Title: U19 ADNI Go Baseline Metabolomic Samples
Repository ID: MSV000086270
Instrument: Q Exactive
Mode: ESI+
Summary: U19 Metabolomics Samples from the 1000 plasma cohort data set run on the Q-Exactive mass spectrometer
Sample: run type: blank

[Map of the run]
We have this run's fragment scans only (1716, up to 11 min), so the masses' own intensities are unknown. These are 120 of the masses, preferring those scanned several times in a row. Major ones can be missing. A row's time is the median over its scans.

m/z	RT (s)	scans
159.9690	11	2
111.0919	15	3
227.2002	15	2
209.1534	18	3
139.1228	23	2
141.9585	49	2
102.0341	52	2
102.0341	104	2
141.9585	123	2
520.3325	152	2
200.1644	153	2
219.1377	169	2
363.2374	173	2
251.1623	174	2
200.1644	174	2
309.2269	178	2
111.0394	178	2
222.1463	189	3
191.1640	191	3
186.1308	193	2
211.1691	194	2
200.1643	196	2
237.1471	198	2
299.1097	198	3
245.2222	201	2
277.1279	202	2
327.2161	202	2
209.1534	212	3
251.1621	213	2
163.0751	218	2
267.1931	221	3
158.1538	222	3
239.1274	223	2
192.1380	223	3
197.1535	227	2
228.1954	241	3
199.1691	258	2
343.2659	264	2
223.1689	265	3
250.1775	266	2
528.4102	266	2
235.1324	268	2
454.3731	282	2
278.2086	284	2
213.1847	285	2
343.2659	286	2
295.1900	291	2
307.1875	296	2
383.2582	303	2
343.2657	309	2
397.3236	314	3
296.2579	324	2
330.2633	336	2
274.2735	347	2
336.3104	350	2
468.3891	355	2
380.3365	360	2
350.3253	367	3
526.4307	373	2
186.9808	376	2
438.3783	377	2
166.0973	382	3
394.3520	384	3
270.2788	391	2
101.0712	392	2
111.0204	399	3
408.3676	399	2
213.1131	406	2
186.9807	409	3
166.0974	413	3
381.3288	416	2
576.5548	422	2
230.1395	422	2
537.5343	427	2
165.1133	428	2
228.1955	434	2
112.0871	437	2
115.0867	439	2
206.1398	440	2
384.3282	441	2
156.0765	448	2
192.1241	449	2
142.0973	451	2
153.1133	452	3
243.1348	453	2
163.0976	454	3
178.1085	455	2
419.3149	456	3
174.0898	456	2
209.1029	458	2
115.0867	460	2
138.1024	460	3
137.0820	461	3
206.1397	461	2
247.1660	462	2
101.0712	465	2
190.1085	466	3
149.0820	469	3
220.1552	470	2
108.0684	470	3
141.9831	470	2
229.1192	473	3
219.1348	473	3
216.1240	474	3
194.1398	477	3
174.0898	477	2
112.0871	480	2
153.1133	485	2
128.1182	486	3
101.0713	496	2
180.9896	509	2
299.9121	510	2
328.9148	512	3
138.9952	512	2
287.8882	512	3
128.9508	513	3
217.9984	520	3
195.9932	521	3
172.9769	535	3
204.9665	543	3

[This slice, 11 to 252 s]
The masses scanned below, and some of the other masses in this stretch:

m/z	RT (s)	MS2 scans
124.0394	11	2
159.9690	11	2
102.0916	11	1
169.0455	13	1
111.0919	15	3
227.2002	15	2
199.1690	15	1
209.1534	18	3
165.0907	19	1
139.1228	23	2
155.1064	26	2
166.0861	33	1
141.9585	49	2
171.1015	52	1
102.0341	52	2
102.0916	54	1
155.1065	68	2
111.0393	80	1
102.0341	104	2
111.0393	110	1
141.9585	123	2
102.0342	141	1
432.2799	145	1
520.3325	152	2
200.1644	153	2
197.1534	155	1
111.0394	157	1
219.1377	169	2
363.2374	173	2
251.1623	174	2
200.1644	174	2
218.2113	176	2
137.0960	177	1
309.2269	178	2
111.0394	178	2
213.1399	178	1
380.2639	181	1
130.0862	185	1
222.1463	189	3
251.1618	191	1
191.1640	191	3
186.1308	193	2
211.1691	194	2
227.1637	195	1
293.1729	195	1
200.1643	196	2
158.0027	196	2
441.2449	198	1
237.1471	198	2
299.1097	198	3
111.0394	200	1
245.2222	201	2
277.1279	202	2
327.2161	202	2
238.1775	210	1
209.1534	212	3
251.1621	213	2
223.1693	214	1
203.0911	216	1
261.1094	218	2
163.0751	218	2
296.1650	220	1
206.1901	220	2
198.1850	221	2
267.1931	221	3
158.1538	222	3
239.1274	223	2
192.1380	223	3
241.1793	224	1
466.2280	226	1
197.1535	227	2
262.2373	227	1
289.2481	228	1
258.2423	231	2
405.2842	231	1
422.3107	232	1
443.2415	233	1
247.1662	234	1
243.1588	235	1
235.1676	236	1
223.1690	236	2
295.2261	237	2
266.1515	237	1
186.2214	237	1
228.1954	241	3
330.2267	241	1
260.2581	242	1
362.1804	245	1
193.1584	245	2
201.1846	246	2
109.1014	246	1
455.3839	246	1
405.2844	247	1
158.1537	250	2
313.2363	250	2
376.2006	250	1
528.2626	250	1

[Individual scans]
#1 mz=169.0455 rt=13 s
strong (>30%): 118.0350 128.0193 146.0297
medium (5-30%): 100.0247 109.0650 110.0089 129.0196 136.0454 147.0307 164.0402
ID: Reads as magnesium adduct ion (MgC5H9N2O3+). A better scan would help confirm this. Confidence 0.91.

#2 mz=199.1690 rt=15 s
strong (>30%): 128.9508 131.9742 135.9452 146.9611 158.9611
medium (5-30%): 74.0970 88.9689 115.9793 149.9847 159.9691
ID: Likely formula C12H22O2 ([M+H]+, ion C12H23O2+). Much of the strong signal is not assigned to this ion.

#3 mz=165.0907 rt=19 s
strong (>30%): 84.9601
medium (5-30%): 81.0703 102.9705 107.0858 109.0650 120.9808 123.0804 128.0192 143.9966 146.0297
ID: The ion is C10H13O2+. Much of the strong signal is not assigned to this ion.

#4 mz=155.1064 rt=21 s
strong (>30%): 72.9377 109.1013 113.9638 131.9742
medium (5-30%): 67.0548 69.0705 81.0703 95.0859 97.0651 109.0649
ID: Mass differences fit CH2O2 to 109.1013, C2H6O to 109.0649, C2H4O2 to 95.0859. Low-mass fragments fit 109.1013 C8H13+, 109.0649 C7H9O+, 97.0651 C6H9O+, 95.0859 C7H11+, 81.0703 C6H9+, 69.0705 C5H9+, 67.0548 C5H7+.

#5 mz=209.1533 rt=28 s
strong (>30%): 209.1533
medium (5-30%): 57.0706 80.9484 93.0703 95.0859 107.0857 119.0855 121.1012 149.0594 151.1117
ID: Low-mass fragments fit 151.1117 C10H15O+, 121.1012 C9H13+, 119.0855 C9H11+, 107.0857 C8H11+, 95.0859 C7H11+, 93.0703 C7H9+.

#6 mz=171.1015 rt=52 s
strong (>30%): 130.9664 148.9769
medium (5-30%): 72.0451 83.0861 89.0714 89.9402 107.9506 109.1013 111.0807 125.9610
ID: Likely formula C9H14O3 ([M+H]+, ion C9H15O3+). Much of the strong signal is not assigned to this ion.

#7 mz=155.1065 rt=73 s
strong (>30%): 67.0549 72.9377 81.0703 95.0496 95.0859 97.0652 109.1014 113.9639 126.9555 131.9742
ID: Mass differences fit CH2O2 to 109.1014, C2H4O2 to 95.0859. Low-mass fragments fit 109.1014 C8H13+, 97.0652 C6H9O+, 95.0859 C7H11+, 95.0496 C6H7O+, 81.0703 C6H9+, 67.0549 C5H7+.

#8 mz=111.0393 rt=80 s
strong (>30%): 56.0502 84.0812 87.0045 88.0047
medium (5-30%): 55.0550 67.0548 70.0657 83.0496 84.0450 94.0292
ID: Not annotated.

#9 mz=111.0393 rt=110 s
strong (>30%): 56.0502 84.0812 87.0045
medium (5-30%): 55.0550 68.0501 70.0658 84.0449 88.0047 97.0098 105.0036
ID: No annotation.

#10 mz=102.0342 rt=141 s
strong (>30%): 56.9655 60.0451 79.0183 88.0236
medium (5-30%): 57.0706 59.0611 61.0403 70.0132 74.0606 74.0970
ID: Unknown.

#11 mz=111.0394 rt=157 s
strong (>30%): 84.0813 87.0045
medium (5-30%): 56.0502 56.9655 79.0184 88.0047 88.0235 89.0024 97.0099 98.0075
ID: No annotation.

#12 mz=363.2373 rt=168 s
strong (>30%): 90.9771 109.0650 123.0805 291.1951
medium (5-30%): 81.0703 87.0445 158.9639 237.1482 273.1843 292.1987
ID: Likely formula C18H34O7 ([M+H]+, ion C18H35O7+). Confidence 0.78.
Fragment ions:
m/z 81.0703 C6H9+
m/z 87.0445 C4H7O2+
m/z 109.0650 C7H9O+
m/z 123.0805 C8H11O+
m/z 291.1951 C18H27O3+

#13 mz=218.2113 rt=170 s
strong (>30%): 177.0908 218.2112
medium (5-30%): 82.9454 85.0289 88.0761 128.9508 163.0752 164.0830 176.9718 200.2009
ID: Ion formula probably C12H28NO2+. The call may need more than this one scan. Much of the strong signal is not assigned to this ion.

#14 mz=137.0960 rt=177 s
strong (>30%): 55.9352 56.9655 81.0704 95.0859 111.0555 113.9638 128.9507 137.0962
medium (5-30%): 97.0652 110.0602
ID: Likely formula C9H12O ([M+H]+, ion C9H13O+). Much of the strong signal is not assigned to this ion.

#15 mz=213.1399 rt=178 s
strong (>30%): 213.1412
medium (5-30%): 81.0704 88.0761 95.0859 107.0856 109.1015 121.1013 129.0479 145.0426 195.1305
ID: Mass differences fit H2O to 195.1305. Low-mass fragments fit 121.1013 C9H13+, 109.1015 C8H13+, 107.0856 C8H11+, 95.0859 C7H11+, 81.0704 C6H9+.

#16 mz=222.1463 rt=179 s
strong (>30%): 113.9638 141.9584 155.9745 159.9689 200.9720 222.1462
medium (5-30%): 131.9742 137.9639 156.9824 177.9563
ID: Reads as inorganic or metal-containing ion. A better scan would help confirm this. Confidence 0.78.

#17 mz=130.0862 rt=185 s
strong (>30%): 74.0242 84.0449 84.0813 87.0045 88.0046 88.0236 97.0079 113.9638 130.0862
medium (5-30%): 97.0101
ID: Likely formula C6H11NO2 ([M+H]+, ion C6H12NO2+). Much of the strong signal is not assigned to this ion.

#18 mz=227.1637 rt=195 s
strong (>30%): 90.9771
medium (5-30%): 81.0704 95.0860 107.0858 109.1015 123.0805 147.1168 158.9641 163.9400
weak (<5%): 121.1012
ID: The ion is C13H23O3+. Much of the strong signal is not assigned to this ion.

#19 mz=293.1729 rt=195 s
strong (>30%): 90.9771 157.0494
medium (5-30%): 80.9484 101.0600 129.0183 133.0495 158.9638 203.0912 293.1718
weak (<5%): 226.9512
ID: Low-mass fragments fit 129.0183 C5H5O4+, 101.0600 C5H9O2+.

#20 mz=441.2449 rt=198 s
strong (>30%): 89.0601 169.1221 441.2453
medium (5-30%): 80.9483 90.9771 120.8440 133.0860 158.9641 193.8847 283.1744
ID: Low-mass fragments fit 133.0860 C6H13O3+, 89.0601 C4H9O2+. Commonly read as 133.0860 (polyethylene glycol unit), 89.0601 (polyethylene glycol unit), though other structures fit.

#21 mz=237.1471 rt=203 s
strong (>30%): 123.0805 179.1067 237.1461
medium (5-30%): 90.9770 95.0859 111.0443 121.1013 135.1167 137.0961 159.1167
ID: Low-mass fragments fit 159.1167 C12H15+, 137.0961 C9H13O+, 135.1167 C10H15+, 123.0805 C8H11O+, 121.1013 C9H13+, 111.0443 C6H7O2+, 95.0859 C7H11+. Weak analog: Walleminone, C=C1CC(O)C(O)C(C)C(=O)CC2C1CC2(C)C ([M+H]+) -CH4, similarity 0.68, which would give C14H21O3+.

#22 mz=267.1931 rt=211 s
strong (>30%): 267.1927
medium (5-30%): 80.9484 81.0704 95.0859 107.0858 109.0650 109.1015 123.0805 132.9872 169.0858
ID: Ion formula probably C14H28NaO3+. Another ion of the same compound would help confirm this. Confidence 0.84.
Fragment ions:
m/z 81.0704 C6H9+
m/z 95.0859 C7H11+
m/z 107.0858 C8H11+
m/z 109.0650 C7H9O+
m/z 109.1015 C8H13+
m/z 123.0805 C8H11O+
m/z 267.1927 C14H28NaO3+ (precursor)

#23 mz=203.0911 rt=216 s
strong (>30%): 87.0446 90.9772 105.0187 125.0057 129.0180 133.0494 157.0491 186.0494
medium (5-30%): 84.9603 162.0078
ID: Ion formula probably C9H15O5+. Confidence 0.51.
Fragment ions:
m/z 87.0446 C4H7O2+
m/z 105.0187 C3H5O4+ (C6H10O lost)
m/z 129.0180 C5H5O4+ (C4H10O lost)
m/z 133.0494 C5H9O4+ (C4H6O lost)
m/z 157.0491 C7H9O4+ (C2H6O lost)

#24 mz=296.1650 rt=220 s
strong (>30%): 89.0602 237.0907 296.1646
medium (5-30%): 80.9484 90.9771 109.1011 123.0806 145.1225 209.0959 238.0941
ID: Low-mass fragments fit 145.1225 C8H17O2+, 123.0806 C8H11O+, 109.1011 C8H13+, 89.0602 C4H9O2+. Commonly read as 89.0602 (polyethylene glycol unit), though other structures fit. Ranked ion formulas (unconfirmed): C19H22NO2+, score 0.39.

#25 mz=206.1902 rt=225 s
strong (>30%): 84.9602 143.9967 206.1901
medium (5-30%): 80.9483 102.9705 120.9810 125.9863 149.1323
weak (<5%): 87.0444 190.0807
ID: Ion formula probably C14H24N+. Another ion of the same compound would help confirm this. Much of the strong signal is not assigned to this ion.

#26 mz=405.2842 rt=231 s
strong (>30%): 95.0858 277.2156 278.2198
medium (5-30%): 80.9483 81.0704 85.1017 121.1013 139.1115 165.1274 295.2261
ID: Tentatively the lipid MG 18:1;O3 (C21H40O7, [M+H]+). Confidence 0.51.
Fragment ions:
m/z 81.0704 C6H9+
m/z 85.1017 C6H13+
m/z 95.0858 C7H11+
m/z 121.1013 C9H13+
m/z 139.1115 C9H15O+
m/z 165.1274 C11H17O+
m/z 277.2156 C18H29O2+

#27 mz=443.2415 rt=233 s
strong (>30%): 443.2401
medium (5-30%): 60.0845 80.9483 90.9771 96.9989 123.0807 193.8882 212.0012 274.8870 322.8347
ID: Elutes with scan 26, and the two masses fit one molecule, C21H40O7, as [M+H]+ there and [M+K]+ here. That would make the ion C21H40KO7+.

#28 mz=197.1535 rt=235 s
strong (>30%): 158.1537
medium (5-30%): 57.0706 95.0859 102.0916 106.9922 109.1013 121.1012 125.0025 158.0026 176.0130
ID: The ion is C12H21O2+. Much of the strong signal is not assigned to this ion.

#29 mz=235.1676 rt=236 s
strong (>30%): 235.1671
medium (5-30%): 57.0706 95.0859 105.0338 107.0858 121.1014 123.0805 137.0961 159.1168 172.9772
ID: Low-mass fragments fit 159.1168 C12H15+, 137.0961 C9H13O+, 123.0805 C8H11O+, 121.1014 C9H13+, 107.0858 C8H11+, 95.0859 C7H11+.

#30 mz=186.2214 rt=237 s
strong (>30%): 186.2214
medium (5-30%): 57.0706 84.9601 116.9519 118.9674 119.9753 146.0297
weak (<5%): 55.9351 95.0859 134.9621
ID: Ion formula probably C12H28N+.

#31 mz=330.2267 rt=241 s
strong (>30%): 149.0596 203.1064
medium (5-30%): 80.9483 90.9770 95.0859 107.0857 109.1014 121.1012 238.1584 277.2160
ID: Ion formula probably C17H32NO5+. Confidence 0.74.
Fragment ions:
m/z 95.0859 C7H11+
m/z 107.0857 C8H11+
m/z 109.1014 C8H13+
m/z 121.1012 C9H13+
m/z 149.0596 C9H9O2+

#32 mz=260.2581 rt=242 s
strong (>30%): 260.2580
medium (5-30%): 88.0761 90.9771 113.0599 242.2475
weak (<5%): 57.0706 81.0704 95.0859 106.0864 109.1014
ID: Ion formula probably C15H34NO2+. Confidence 0.87.
Fragment ions:
m/z 57.0706 C4H9+
m/z 81.0704 C6H9+
m/z 88.0761 C4H10NO+
m/z 95.0859 C7H11+
m/z 106.0864 C4H12NO2+
m/z 109.1014 C8H13+
m/z 242.2475 C15H32NO+ (H2O lost)
m/z 260.2580 C15H34NO2+ (precursor)
Possible structures for C15H30O2 [M+NH4]+ (probability):
Methyl tetradecanoate, CCCCCCCCCCCCCC(=O)OC: 0.25
Pentadecanoic acid, CCCCCCCCCCCCCCC(=O)O: 0.11
something else: 0.64

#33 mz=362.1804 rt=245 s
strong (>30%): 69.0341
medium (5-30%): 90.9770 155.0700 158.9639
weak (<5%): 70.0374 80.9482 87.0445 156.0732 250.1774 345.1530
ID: Likely formula C16H24O8 ([M+NH4]+, ion C16H28NO8+). Confidence 0.81.
Fragment ions:
m/z 69.0341 C4H5O+
m/z 87.0445 C4H7O2+
m/z 155.0700 C8H11O3+
Possible structures for C16H24O8 [M+NH4]+ (probability):
CC1CC(=O)OC(C)CC(=O)OC(C)CC(=O)OC(C)CC(=O)O1: 0.49
CCC1OC(=O)C(CC)OC(=O)C(CC)OC(=O)C(CC)OC1=O: 0.04
something else: 0.47

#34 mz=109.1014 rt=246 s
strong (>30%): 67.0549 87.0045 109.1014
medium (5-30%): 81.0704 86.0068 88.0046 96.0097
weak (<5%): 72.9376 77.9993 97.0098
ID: The ion is C8H13+. A better scan would help confirm this. Much of the strong signal is not assigned to this ion.

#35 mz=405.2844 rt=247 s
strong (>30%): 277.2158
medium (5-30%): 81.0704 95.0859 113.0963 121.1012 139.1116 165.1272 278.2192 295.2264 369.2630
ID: Tentatively the lipid MG 18:1;O3 (C21H40O7, [M+H]+). Confidence 0.53.
Fragment ions:
m/z 81.0704 C6H9+
m/z 95.0859 C7H11+
m/z 113.0963 C7H13O+
m/z 121.1012 C9H13+
m/z 139.1116 C9H15O+
m/z 165.1272 C11H17O+
m/z 277.2158 C18H29O2+
m/z 295.2264 C18H31O3+
m/z 369.2630 C21H37O5+ (2 H2O lost)

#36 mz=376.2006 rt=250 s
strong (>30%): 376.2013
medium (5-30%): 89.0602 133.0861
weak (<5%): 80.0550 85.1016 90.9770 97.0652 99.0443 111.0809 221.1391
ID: Low-mass fragments fit 133.0861 C6H13O3+, 111.0809 C7H11O+, 99.0443 C5H7O2+, 97.0652 C6H9O+, 89.0602 C4H9O2+, 85.1016 C6H13+. Commonly read as 133.0861 (polyethylene glycol unit), 89.0602 (polyethylene glycol unit), though other structures fit.

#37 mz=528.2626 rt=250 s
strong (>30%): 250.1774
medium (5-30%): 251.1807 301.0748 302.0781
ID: Ranked ion formulas (unconfirmed): C26H42NO8S+, score 0.14.

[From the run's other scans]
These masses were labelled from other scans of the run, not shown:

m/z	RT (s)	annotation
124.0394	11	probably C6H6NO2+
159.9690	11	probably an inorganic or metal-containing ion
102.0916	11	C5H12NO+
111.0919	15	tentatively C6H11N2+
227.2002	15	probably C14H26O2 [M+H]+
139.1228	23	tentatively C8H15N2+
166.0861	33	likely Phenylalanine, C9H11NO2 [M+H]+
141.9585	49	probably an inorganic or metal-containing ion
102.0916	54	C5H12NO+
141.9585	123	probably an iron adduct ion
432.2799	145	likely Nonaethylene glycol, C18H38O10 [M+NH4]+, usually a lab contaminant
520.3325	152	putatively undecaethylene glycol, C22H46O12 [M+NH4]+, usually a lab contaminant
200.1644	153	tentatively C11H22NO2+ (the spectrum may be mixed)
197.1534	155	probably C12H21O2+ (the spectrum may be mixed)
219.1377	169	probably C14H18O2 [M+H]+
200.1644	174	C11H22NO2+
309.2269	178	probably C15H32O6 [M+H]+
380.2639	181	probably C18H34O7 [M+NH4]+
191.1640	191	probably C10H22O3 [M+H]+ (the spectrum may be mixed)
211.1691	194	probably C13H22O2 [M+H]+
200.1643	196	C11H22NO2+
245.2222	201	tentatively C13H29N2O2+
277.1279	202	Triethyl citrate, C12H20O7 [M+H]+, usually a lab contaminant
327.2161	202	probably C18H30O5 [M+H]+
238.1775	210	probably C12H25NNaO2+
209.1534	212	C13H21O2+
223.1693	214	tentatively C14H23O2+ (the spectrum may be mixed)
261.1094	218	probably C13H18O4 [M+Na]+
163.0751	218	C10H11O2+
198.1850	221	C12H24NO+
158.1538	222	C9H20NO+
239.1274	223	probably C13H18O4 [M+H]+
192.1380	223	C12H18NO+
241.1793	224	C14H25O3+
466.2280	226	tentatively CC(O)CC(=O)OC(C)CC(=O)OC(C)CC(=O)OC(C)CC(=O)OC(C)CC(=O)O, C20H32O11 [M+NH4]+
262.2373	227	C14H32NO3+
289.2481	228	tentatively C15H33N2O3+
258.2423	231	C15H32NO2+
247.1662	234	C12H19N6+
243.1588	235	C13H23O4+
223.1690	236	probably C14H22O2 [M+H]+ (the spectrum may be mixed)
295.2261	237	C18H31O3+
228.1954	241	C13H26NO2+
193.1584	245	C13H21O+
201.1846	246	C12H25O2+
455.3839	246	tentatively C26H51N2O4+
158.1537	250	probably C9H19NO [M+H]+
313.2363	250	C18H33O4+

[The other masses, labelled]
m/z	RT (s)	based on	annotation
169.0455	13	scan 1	probably a magnesium adduct ion
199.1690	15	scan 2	probably C12H22O2 [M+H]+ (the spectrum may be mixed)
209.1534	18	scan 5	no label
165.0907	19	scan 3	probably C10H13O2+ (the spectrum may be mixed)
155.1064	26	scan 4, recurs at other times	no label (perhaps background, or a peak's tail)
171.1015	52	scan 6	probably C9H14O3 [M+H]+ (the spectrum may be mixed)
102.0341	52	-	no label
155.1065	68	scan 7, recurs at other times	no label (perhaps background, or a peak's tail)
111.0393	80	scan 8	no label
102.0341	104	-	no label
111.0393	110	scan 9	no label
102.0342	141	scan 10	no label
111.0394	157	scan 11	no label
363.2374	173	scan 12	probably C18H34O7 [M+H]+
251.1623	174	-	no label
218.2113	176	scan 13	tentatively C12H28NO2+ (the spectrum may be mixed)
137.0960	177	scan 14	probably C9H12O [M+H]+ (the spectrum may be mixed)
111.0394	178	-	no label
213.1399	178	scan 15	no label
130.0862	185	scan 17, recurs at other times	probably C6H11NO2 [M+H]+ (the spectrum may be mixed) (perhaps background, or a peak's tail)
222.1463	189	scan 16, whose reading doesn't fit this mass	no label
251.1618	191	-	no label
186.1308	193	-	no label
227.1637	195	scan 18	probably C13H23O3+ (the spectrum may be mixed)
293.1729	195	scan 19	no label
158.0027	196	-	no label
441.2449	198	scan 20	no label
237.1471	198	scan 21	no label
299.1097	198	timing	probably [M+Na]+ of the molecule that gives 277.1279 (Triethyl citrate), usually a lab contaminant
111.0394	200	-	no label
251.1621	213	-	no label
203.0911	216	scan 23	tentatively C9H15O5+
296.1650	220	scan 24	no label
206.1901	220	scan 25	tentatively C14H24N+ (the spectrum may be mixed)
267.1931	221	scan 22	tentatively C14H28NaO3+
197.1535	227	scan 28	probably C12H21O2+ (the spectrum may be mixed)
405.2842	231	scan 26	tentatively MG 18:1;O3, C21H40O7 [M+H]+
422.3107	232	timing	probably [M+NH4]+ of the molecule that gives 405.2842 (tentatively MG 18:1;O3)
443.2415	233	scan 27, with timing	probably [M+K]+ of the molecule that gives 405.2842 (tentatively MG 18:1;O3)
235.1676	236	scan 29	no label
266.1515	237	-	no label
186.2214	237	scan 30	tentatively C12H28N+
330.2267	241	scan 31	tentatively C17H32NO5+
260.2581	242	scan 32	tentatively C15H34NO2+
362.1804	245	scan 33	probably C16H24O8 [M+NH4]+
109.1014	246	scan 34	probably C8H13+ (the spectrum may be mixed)
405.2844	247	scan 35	tentatively MG 18:1;O3, C21H40O7 [M+H]+
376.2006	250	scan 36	no label
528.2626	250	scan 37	no label

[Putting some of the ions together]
- At 202 s, 2 masses probably come from one molecule, Triethyl citrate (C12H20O7), usually a lab contaminant: 277.1279 [M+H]+ and 299.1097 [M+Na]+.
- At 231 s, 3 masses probably come from one molecule, tentatively MG 18:1;O3 (C21H40O7): 405.2842 [M+H]+, 422.3107 [M+NH4]+ and 443.2415 [M+K]+.